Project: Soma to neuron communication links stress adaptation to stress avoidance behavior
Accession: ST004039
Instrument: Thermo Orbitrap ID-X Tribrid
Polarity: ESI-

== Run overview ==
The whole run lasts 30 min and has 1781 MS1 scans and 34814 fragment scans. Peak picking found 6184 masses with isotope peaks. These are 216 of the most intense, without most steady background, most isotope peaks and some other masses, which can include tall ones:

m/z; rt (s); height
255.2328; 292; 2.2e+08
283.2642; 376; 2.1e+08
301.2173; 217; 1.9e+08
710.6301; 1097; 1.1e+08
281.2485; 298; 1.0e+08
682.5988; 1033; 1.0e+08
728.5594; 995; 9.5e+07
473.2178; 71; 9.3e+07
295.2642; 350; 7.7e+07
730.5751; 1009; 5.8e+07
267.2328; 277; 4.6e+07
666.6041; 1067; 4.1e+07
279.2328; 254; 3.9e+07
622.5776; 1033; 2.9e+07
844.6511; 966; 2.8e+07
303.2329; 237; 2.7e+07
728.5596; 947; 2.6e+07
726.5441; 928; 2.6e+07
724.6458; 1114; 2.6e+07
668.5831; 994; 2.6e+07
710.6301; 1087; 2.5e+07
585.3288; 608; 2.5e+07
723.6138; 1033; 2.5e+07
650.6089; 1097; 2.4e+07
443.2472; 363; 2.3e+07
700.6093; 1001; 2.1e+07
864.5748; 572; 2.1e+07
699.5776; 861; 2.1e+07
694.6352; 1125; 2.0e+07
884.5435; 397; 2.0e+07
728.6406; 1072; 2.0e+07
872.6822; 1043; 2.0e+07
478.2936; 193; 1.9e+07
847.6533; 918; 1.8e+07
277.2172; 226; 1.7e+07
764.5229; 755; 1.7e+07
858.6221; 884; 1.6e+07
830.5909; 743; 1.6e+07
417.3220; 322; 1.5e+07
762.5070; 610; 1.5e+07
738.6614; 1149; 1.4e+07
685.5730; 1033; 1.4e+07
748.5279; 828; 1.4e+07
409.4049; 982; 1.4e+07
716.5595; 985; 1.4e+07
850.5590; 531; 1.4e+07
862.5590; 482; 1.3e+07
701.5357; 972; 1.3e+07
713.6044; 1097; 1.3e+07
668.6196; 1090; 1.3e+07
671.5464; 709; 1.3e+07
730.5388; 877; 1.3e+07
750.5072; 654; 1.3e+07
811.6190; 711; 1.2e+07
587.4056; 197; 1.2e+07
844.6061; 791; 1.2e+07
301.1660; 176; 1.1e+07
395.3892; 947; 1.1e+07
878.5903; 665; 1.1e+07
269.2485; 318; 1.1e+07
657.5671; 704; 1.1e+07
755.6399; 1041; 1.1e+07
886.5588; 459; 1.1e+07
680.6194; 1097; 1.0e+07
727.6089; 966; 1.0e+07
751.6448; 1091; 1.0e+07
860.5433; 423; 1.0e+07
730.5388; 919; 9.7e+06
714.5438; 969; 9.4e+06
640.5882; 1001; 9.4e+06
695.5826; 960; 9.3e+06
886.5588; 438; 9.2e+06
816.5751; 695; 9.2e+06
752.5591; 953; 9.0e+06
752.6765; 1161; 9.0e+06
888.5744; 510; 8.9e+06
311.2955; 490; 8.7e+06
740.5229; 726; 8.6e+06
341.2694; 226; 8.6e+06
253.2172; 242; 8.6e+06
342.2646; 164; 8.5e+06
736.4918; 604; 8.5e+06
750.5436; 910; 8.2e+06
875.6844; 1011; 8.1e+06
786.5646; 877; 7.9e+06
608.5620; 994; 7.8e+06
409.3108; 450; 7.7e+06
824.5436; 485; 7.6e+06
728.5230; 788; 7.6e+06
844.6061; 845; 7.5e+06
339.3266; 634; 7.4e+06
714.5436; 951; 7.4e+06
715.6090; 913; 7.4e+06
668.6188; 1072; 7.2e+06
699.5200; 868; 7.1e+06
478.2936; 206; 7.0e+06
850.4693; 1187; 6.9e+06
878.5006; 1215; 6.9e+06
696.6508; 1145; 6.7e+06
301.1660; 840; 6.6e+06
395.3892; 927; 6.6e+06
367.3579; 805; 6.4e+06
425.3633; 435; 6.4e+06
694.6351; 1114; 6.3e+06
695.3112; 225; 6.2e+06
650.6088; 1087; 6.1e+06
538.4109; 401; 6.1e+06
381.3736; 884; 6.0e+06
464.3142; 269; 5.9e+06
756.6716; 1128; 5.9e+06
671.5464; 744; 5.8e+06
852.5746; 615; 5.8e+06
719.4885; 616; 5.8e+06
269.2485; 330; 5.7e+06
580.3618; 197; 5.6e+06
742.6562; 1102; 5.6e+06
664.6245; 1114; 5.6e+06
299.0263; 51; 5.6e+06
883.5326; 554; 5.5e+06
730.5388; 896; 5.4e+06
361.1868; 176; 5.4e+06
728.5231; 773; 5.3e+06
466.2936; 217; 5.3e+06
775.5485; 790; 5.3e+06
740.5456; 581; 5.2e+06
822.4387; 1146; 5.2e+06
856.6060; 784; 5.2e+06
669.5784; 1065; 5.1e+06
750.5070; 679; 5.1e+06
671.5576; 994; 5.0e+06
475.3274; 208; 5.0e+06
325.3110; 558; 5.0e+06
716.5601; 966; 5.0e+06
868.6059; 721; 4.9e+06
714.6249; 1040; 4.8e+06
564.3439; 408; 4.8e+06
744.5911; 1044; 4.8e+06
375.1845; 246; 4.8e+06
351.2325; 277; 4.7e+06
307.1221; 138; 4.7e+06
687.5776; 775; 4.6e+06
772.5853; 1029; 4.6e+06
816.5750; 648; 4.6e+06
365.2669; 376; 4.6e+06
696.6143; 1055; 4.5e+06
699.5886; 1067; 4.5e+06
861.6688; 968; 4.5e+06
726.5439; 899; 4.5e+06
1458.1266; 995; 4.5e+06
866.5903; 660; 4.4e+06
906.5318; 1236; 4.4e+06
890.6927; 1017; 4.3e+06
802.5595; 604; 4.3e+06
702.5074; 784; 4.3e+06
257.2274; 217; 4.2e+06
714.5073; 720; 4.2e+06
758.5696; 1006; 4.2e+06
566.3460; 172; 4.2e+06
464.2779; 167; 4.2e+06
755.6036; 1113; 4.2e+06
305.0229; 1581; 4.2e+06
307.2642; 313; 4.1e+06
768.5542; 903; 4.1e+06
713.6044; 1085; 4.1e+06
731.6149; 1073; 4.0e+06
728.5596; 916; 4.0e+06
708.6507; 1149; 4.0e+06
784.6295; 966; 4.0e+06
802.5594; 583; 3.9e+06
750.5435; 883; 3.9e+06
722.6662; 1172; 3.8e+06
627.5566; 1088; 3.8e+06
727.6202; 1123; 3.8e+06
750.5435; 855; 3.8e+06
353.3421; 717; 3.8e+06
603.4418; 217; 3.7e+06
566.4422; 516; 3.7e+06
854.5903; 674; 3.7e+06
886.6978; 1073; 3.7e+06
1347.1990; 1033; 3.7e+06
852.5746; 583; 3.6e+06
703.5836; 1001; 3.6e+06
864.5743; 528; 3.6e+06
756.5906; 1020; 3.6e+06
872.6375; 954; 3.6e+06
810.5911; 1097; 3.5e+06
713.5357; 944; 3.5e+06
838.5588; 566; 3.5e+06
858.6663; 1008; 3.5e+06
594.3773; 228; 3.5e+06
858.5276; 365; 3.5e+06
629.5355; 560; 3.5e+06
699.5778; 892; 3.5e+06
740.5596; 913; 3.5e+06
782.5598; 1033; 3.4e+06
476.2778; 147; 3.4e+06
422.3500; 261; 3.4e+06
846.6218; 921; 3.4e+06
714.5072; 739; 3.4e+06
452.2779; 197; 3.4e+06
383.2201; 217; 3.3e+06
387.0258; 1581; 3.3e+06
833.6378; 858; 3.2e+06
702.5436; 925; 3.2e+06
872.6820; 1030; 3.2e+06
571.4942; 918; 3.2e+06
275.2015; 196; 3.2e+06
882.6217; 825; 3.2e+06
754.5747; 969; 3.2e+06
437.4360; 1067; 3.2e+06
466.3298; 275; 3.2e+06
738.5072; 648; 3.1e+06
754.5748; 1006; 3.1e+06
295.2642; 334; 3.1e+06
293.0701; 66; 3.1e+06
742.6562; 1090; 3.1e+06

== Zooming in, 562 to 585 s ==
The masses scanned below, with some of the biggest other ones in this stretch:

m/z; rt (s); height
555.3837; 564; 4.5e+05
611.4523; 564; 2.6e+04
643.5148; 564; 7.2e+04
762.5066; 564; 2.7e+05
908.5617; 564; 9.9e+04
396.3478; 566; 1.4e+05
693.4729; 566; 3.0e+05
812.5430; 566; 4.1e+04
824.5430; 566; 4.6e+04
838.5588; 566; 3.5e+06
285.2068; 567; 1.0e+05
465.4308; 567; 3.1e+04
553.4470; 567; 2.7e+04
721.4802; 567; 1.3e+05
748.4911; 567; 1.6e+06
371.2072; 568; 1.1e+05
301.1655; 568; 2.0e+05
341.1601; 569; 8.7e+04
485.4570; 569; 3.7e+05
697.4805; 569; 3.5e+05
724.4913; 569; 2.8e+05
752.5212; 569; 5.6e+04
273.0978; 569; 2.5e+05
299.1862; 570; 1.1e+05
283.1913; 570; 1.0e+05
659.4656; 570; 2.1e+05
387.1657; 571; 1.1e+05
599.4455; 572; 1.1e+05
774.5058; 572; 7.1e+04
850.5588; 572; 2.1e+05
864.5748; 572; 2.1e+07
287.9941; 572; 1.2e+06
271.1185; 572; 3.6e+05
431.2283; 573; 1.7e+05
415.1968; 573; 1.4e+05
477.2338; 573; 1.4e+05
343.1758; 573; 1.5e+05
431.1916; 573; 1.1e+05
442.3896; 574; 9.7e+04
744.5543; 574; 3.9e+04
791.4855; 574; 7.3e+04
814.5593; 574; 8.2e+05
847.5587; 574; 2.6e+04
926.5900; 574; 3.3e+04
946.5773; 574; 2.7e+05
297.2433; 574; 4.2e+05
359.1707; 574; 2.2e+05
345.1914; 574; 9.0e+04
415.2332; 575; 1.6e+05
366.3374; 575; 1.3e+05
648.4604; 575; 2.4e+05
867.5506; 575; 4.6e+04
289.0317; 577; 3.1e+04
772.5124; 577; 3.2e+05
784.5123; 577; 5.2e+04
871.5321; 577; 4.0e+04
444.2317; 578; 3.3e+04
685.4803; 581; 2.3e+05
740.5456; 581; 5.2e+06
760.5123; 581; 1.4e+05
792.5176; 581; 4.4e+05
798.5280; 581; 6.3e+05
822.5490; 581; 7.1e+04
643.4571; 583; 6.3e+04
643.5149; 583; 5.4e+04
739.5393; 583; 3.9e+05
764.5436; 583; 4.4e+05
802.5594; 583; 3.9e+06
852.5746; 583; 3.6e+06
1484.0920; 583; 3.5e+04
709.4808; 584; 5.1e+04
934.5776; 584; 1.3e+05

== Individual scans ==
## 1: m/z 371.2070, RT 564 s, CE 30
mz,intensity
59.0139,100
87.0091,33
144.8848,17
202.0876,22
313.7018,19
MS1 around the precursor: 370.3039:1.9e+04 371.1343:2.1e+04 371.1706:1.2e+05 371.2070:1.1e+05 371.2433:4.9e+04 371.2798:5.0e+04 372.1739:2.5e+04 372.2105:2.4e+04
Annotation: Ion formula C19H31O7-; adduct and structure open. Estimated probability 0.93.
Peak assignments:
  59.0139 C2H3O2-
  87.0091 C3H3O3-

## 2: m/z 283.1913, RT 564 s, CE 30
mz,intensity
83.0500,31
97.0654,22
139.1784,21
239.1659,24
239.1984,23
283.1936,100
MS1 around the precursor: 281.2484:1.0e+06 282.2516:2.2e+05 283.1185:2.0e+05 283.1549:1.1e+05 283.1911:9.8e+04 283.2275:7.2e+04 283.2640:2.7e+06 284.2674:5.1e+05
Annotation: Ion formula C16H27O4-; adduct and structure open. Estimated probability 0.98.
Peak assignments:
  83.0500 C5H7O-
  97.0654 C6H9O-
  239.1659 C14H23O3- (loss of C2H4O)
  283.1936 C16H27O4- precursor

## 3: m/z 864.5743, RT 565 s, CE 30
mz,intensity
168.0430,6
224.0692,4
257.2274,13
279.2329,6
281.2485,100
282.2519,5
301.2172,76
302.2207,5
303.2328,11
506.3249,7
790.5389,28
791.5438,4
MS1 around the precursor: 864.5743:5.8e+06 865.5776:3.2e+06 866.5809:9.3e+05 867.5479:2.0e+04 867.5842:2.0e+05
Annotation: Lipid: PC 18:1_20:5 (C46H80NO8P, [M+CH3COO]-).
Peak assignments:
  168.0430 C4H11NO4P-
  224.0692 C7H15NO5P-
  257.2274 C19H29-
  279.2329 C18H31O2-
  281.2485 C18H33O2-
  301.2172 C20H29O2-
  303.2328 C20H31O2-
  506.3249 C25H49NO7P-
  790.5389 C45H77NO8P- (loss of C3H6O2)

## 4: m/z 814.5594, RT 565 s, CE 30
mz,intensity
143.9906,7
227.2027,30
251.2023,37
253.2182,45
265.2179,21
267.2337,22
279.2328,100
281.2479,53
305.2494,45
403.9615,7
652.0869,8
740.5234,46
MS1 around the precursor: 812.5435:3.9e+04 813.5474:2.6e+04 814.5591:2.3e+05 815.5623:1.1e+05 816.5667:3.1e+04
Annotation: PC 34:3, C42H78NO8P, [M+CH3COO]-; phosphatidylcholine by its class-specific fragments.
Peak assignments:
  251.2023 C16H27O2-
  253.2182 C16H29O2-
  265.2179 C17H29O2-
  267.2337 C17H31O2-
  279.2328 C18H31O2-
  281.2479 C18H33O2-
  305.2494 C20H33O2-
  740.5234 C41H75NO8P- (loss of C3H6O2)

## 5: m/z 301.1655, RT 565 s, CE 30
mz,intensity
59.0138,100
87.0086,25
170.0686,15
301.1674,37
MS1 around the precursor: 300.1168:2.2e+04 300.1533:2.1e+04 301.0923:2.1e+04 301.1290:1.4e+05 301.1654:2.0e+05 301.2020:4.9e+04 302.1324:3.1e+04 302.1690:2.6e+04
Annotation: Ion formula C15H25O6-; adduct and structure open. Estimated probability 0.94.
Peak assignments:
  59.0138 C2H3O2-
  87.0086 C3H3O3-
  301.1674 C15H25O6- precursor

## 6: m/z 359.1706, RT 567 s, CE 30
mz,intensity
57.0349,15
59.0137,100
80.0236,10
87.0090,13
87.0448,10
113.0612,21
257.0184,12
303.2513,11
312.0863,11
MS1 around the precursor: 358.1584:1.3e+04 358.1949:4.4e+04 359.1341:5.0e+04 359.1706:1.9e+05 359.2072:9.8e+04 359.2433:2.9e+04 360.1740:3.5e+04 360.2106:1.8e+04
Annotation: Ion formula C17H27O8-; adduct and structure open. Estimated probability 0.99.
Peak assignments:
  57.0349 C3H5O-
  59.0137 C2H3O2-
  87.0090 C3H3O3-
  87.0448 C4H7O2-
  113.0612 C6H9O2-

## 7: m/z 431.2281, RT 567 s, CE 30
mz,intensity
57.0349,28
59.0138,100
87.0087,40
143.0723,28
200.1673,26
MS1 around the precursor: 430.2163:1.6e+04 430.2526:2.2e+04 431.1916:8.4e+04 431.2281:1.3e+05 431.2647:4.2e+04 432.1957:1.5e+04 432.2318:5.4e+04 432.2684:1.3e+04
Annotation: Ion formula C21H35O9-; adduct and structure open. Estimated probability 0.95.
Peak assignments:
  57.0349 C3H5O-
  59.0138 C2H3O2-
  87.0087 C3H3O3-
  143.0723 C7H11O3-

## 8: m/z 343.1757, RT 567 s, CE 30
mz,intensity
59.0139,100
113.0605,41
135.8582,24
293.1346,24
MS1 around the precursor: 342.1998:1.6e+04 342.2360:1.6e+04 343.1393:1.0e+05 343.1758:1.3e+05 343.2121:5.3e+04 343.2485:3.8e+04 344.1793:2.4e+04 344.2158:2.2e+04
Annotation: Ion formula C17H27O7-; adduct and structure open. Estimated probability 0.93.
Peak assignments:
  59.0139 C2H3O2-
  113.0605 C6H9O2-

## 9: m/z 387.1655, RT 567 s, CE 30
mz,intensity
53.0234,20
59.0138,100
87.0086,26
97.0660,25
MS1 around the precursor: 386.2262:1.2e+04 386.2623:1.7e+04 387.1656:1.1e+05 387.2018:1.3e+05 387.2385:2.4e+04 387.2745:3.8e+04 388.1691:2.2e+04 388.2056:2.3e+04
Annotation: Ion formula C18H27O9-; adduct and structure open. Estimated probability 0.98.
Peak assignments:
  59.0138 C2H3O2-
  87.0086 C3H3O3-
  97.0660 C6H9O-

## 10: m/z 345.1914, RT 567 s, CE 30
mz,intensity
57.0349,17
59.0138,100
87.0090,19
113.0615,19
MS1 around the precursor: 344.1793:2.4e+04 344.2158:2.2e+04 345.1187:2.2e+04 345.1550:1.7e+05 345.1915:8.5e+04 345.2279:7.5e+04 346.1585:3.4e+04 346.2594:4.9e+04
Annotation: Ion formula C17H29O7-; adduct and structure open. Estimated probability 0.98.
Peak assignments:
  57.0349 C3H5O-
  59.0138 C2H3O2-
  87.0090 C3H3O3-
  113.0615 C6H9O2-

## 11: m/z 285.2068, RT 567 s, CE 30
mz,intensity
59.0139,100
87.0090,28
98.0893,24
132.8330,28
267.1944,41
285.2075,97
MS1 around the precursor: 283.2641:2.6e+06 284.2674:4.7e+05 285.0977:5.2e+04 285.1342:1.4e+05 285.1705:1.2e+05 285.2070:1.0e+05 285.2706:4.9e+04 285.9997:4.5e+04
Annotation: Ion formula C16H29O4-; adduct and structure open. Estimated probability 0.99.
Peak assignments:
  59.0139 C2H3O2-
  87.0090 C3H3O3-
  285.2075 C16H29O4- precursor

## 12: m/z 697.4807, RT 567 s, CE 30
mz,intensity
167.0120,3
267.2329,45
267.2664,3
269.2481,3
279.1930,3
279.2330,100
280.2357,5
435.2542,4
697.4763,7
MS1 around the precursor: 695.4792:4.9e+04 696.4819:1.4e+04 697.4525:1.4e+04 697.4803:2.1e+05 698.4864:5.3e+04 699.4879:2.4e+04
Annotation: Likely formula C39H71O8P ([M-H]-, ion C39H70O8P-). Estimated probability 0.98.
Chance of each structure for C39H71O8P [M-H]-:
  CCCCCC=CCC=CCCCCCCCC(=O)OC(COC(=O)CCCCCCCC=CCCCCCCC)COP(=O)(O)OC, p=0.44
  CCC=CCC=CCC=CCCCCCCCCCC(=O)OC(COC(=O)CCCCCCCCCCCCCC)COP(=O)(O)OC, p=0.07
  CCCCC=CCC=CCCCCCCCC(=O)OC(COC(=O)CCCCCCCC=CCCCCCCCC)COP(=O)(O)OC, p=0.04
  none of these, p=0.45
Peak assignments:
  267.2329 C17H31O2-
  279.2330 C18H31O2-
  697.4763 C39H70O8P- precursor

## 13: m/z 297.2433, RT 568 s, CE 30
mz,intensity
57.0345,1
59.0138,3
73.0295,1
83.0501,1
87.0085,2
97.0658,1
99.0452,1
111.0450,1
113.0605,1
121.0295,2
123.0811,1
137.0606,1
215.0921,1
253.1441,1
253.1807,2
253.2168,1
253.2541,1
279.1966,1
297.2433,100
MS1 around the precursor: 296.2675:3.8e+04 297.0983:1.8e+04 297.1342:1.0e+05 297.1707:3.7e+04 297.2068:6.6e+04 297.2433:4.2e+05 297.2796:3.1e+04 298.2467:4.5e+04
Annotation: Likely formula C18H34O3 ([M-H]-, ion C18H33O3-). Estimated probability 0.80.
Peak assignments:
  57.0345 C3H5O-
  59.0138 C2H3O2-
  73.0295 C3H5O2-
  83.0501 C5H7O-
  87.0085 C3H3O3-
  97.0658 C6H9O-
  99.0452 C5H7O2-
  111.0450 C6H7O2-
  113.0605 C6H9O2-
  123.0811 C8H11O-
  137.0606 C8H9O2-
  253.1807 C15H25O3- (loss of C3H8)
  253.2168 C16H29O2- (loss of C2H4O)
  253.2541 C17H33O- (loss of CO2)
  297.2433 C18H33O3- precursor

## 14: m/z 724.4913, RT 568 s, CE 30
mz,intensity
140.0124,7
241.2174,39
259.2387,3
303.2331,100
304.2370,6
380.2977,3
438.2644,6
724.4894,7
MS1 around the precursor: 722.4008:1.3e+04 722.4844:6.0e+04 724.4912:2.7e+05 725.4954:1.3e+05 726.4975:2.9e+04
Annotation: PE 15:0_20:4, C40H72NO8P, [M-H]-; phosphatidylethanolamine by its class-specific fragments. Double-bond positions are not determined.
Peak assignments:
  140.0124 C2H7NO4P-
  241.2174 C15H29O2-
  303.2331 C20H31O2-
  724.4894 C40H71NO8P- precursor

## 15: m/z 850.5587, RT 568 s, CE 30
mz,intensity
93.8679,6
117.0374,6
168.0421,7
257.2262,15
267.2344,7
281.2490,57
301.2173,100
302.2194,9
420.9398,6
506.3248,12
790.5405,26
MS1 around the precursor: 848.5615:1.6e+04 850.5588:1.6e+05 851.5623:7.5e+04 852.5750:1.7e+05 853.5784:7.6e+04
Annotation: Lipid: PC 18:1_20:5 (C46H80NO8P, [M+HCOO]-).
Peak assignments:
  281.2490 C18H33O2-
  301.2173 C20H29O2-
  506.3248 C25H49NO7P-
  790.5405 C45H77NO8P- (loss of C2H4O2)

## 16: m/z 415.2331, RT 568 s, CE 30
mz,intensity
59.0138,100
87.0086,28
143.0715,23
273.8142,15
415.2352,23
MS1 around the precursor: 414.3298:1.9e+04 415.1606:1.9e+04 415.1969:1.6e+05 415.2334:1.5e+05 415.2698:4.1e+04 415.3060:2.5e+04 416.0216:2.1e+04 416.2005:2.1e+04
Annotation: Ion formula C21H35O8-; adduct and structure open. Estimated probability 0.98.
Peak assignments:
  59.0138 C2H3O2-
  87.0086 C3H3O3-
  143.0715 C7H11O3-
  415.2352 C21H35O8- precursor

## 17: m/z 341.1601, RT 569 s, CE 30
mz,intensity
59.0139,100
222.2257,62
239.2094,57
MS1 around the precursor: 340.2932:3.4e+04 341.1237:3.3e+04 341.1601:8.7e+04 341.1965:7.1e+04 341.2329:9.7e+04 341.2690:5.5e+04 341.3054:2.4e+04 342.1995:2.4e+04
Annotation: Tentative composition C17H25O7-. The spectrum may be mixed.

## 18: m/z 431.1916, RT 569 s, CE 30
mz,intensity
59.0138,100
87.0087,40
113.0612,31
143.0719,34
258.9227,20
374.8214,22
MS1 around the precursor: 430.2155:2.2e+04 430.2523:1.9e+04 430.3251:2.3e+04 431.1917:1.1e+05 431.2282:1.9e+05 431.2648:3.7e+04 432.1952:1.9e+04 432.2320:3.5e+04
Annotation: Ion formula C20H31O10-; adduct and structure open. Estimated probability 0.95.
Peak assignments:
  59.0138 C2H3O2-
  87.0087 C3H3O3-
  113.0612 C6H9O2-
  143.0719 C7H11O3-

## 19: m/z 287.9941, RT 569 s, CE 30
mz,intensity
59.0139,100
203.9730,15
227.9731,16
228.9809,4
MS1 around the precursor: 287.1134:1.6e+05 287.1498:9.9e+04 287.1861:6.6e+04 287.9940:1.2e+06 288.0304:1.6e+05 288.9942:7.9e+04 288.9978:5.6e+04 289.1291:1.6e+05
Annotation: Neutral losses: C2H4O2 to 227.9731. Tentative formulas, best first: C8H8N3O5P2-, score 0.68; C6H11NO8PS-, score 0.15. The first would be C8H9N3O5P2 as [M-H]-. If C8H8N3O5P2-: assigned product ions: 227.9731 C6H4N3O3P2-, 203.9730 C4H4N3O3P2-, 59.0139 C2H3O2-. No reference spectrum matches.

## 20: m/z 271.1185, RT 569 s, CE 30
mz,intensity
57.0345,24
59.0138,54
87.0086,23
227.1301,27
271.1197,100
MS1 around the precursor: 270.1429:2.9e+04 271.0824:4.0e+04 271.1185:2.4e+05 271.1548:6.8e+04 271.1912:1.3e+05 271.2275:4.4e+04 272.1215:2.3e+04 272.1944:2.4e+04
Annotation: Tentative composition C13H19O6-. Estimated probability 0.78. The spectrum may be mixed.
Peak assignments:
  57.0345 C3H5O-
  59.0138 C2H3O2-
  87.0086 C3H3O3-
  271.1197 C13H19O6- precursor

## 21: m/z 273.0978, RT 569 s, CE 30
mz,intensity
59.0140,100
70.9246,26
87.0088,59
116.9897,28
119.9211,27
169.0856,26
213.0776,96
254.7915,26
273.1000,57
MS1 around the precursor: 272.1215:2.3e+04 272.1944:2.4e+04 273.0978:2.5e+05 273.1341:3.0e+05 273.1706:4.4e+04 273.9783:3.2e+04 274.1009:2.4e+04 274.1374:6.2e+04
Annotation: Ion formula C12H17O7-; adduct and structure open. Estimated probability 0.99.
Peak assignments:
  59.0140 C2H3O2-
  87.0088 C3H3O3-
  213.0776 C10H13O5- (loss of C2H4O2)
  273.1000 C12H17O7- precursor

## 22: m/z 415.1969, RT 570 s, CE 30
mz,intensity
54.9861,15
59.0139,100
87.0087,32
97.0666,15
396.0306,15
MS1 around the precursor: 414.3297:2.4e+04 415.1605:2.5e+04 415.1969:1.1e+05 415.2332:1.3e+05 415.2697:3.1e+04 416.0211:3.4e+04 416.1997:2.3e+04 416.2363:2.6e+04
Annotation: Tentative composition C20H31O9-. Estimated probability 0.89. The spectrum may be mixed.
Peak assignments:
  59.0139 C2H3O2-
  87.0087 C3H3O3-
  97.0666 C6H9O-

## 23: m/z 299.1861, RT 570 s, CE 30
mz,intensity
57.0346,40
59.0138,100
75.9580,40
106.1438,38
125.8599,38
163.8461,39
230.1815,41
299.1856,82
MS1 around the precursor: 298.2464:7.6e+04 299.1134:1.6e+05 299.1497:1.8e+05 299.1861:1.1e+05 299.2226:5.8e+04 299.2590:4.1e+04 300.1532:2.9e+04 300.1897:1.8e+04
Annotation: Tentative composition C16H27O5-. The spectrum may be mixed.

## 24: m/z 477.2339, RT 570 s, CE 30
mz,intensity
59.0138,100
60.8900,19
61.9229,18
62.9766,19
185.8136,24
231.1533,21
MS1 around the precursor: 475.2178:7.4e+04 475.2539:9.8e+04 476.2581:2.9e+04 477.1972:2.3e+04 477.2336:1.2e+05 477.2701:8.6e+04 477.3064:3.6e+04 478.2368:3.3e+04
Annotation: Tentative composition C22H37O11-. This scan alone may not settle the call. Some main peaks are unassigned, so the spectrum may be mixed. The spectrum may be mixed.

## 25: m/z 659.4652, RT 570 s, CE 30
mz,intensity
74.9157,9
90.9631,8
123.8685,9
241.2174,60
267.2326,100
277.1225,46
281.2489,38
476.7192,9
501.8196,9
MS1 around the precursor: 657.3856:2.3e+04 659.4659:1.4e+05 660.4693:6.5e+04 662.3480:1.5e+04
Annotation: Likely formula C36H69O8P ([M-H]-, ion C36H68O8P-). Estimated probability 0.92. Class: Glycerophospholipids.
Chance of each structure for C36H69O8P [M-H]-:
  CCCCCCCC=CCCCCCCCC(=O)OC(COC(=O)CCCCCCCCCCCCCC)COP(=O)(O)OC, p=0.22
  CCCCCCCC=CCCCCCCCC(=O)OC(COC(=O)CCCCCCCCCCCCC)COP(=O)(O)OCC, p=0.05
  none of these, p=0.73
Peak assignments:
  241.2174 C15H29O2-
  267.2326 C17H31O2-
  277.1225 C19H17O2-
  281.2489 C18H33O2-

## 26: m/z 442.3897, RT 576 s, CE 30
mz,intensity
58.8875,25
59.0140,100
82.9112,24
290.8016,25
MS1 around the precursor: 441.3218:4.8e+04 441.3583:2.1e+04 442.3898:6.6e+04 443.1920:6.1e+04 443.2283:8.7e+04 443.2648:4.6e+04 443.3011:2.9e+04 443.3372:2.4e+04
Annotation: Ion formula C26H52NO4-; adduct and structure open. Estimated probability 0.91.
Peak assignments:
  59.0140 C2H3O2-

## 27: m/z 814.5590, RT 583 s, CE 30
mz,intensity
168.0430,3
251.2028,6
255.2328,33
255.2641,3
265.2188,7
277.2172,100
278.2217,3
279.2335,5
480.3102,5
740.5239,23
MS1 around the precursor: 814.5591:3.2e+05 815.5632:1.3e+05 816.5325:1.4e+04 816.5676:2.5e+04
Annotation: Fragments are those of a phosphatidylcholine. Mass fits PC 16:0_18:3, C42H78NO8P, as [M+CH3COO]-. Chain lengths come from the fragments; sn-positions and double-bond positions are open.
Peak assignments:
  255.2328 C16H31O2-
  277.2172 C18H29O2-
  279.2335 C18H31O2-
  480.3102 C23H47NO7P-
  740.5239 C41H75NO8P- (loss of C3H6O2)

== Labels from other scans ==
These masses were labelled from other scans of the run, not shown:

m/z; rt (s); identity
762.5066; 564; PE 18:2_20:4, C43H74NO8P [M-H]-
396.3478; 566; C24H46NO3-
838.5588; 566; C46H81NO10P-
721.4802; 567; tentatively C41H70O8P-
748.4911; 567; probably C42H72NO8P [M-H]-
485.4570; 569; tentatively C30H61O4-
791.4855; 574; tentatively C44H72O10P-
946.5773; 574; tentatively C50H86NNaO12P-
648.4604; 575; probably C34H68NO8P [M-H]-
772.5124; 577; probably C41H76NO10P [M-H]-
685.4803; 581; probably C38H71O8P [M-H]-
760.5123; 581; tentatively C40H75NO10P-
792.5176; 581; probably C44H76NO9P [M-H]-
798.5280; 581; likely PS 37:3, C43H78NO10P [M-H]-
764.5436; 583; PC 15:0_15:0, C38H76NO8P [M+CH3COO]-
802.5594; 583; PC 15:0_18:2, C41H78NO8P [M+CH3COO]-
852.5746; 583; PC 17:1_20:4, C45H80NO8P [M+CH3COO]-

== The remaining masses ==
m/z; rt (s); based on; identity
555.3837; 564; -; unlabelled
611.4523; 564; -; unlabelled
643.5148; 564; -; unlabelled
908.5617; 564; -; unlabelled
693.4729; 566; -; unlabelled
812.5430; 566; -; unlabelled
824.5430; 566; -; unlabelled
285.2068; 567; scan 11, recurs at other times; C16H29O4- (perhaps background, or a peak's tail)
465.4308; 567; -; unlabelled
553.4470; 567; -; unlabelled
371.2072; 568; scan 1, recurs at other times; C19H31O7- (perhaps background, or a peak's tail)
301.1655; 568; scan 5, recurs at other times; C15H25O6- (perhaps background, or a peak's tail)
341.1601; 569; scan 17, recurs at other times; tentatively C17H25O7- (the spectrum may be mixed) (perhaps background, or a peak's tail)
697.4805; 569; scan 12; probably C39H71O8P [M-H]-
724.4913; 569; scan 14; PE 15:0_20:4, C40H72NO8P [M-H]-
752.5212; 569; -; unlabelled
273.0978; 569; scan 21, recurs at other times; C12H17O7- (perhaps background, or a peak's tail)
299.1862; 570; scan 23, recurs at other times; tentatively C16H27O5- (the spectrum may be mixed) (perhaps background, or a peak's tail)
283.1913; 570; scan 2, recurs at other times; C16H27O4- (perhaps background, or a peak's tail)
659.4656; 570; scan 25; probably C36H69O8P [M-H]-
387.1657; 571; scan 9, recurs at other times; C18H27O9- (perhaps background, or a peak's tail)
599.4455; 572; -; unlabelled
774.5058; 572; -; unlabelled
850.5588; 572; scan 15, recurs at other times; PC 18:1_20:5, C46H80NO8P [M+HCOO]- (perhaps background, or a peak's tail)
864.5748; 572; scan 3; PC 18:1_20:5, C46H80NO8P [M+CH3COO]-
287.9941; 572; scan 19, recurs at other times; unlabelled (perhaps background, or a peak's tail)
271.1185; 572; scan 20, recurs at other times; tentatively C13H19O6- (the spectrum may be mixed) (perhaps background, or a peak's tail)
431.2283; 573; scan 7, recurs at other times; C21H35O9- (perhaps background, or a peak's tail)
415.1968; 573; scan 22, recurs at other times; tentatively C20H31O9- (the spectrum may be mixed) (perhaps background, or a peak's tail)
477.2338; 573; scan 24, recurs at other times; tentatively C22H37O11- (the spectrum may be mixed) (perhaps background, or a peak's tail)
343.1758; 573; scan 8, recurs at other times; C17H27O7- (perhaps background, or a peak's tail)
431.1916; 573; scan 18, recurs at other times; C20H31O10- (perhaps background, or a peak's tail)
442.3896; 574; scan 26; C26H52NO4-
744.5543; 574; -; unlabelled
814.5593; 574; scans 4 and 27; PC 34:3, C42H78NO8P [M+CH3COO]-
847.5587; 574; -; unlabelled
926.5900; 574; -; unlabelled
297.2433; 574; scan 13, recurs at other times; probably C18H34O3 [M-H]- (perhaps background, or a peak's tail)
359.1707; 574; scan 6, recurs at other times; C17H27O8- (perhaps background, or a peak's tail)
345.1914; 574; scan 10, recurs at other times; C17H29O7- (perhaps background, or a peak's tail)
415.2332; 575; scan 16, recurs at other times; C21H35O8- (perhaps background, or a peak's tail)
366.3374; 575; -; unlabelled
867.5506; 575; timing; probably [M+NO3]- of the molecule that gives 864.5748 (PC 18:1_20:5)
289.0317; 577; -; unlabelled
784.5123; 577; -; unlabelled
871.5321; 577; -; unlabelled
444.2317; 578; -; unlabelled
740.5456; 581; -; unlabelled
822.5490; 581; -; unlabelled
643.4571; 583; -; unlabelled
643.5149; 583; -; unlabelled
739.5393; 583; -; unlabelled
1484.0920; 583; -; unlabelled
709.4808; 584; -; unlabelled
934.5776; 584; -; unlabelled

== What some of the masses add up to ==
- At 572 s, 2 masses probably come from one molecule, PC 18:1_20:5 (C46H80NO8P): 864.5748 [M+CH3COO]- and 867.5506 [M+NO3]-.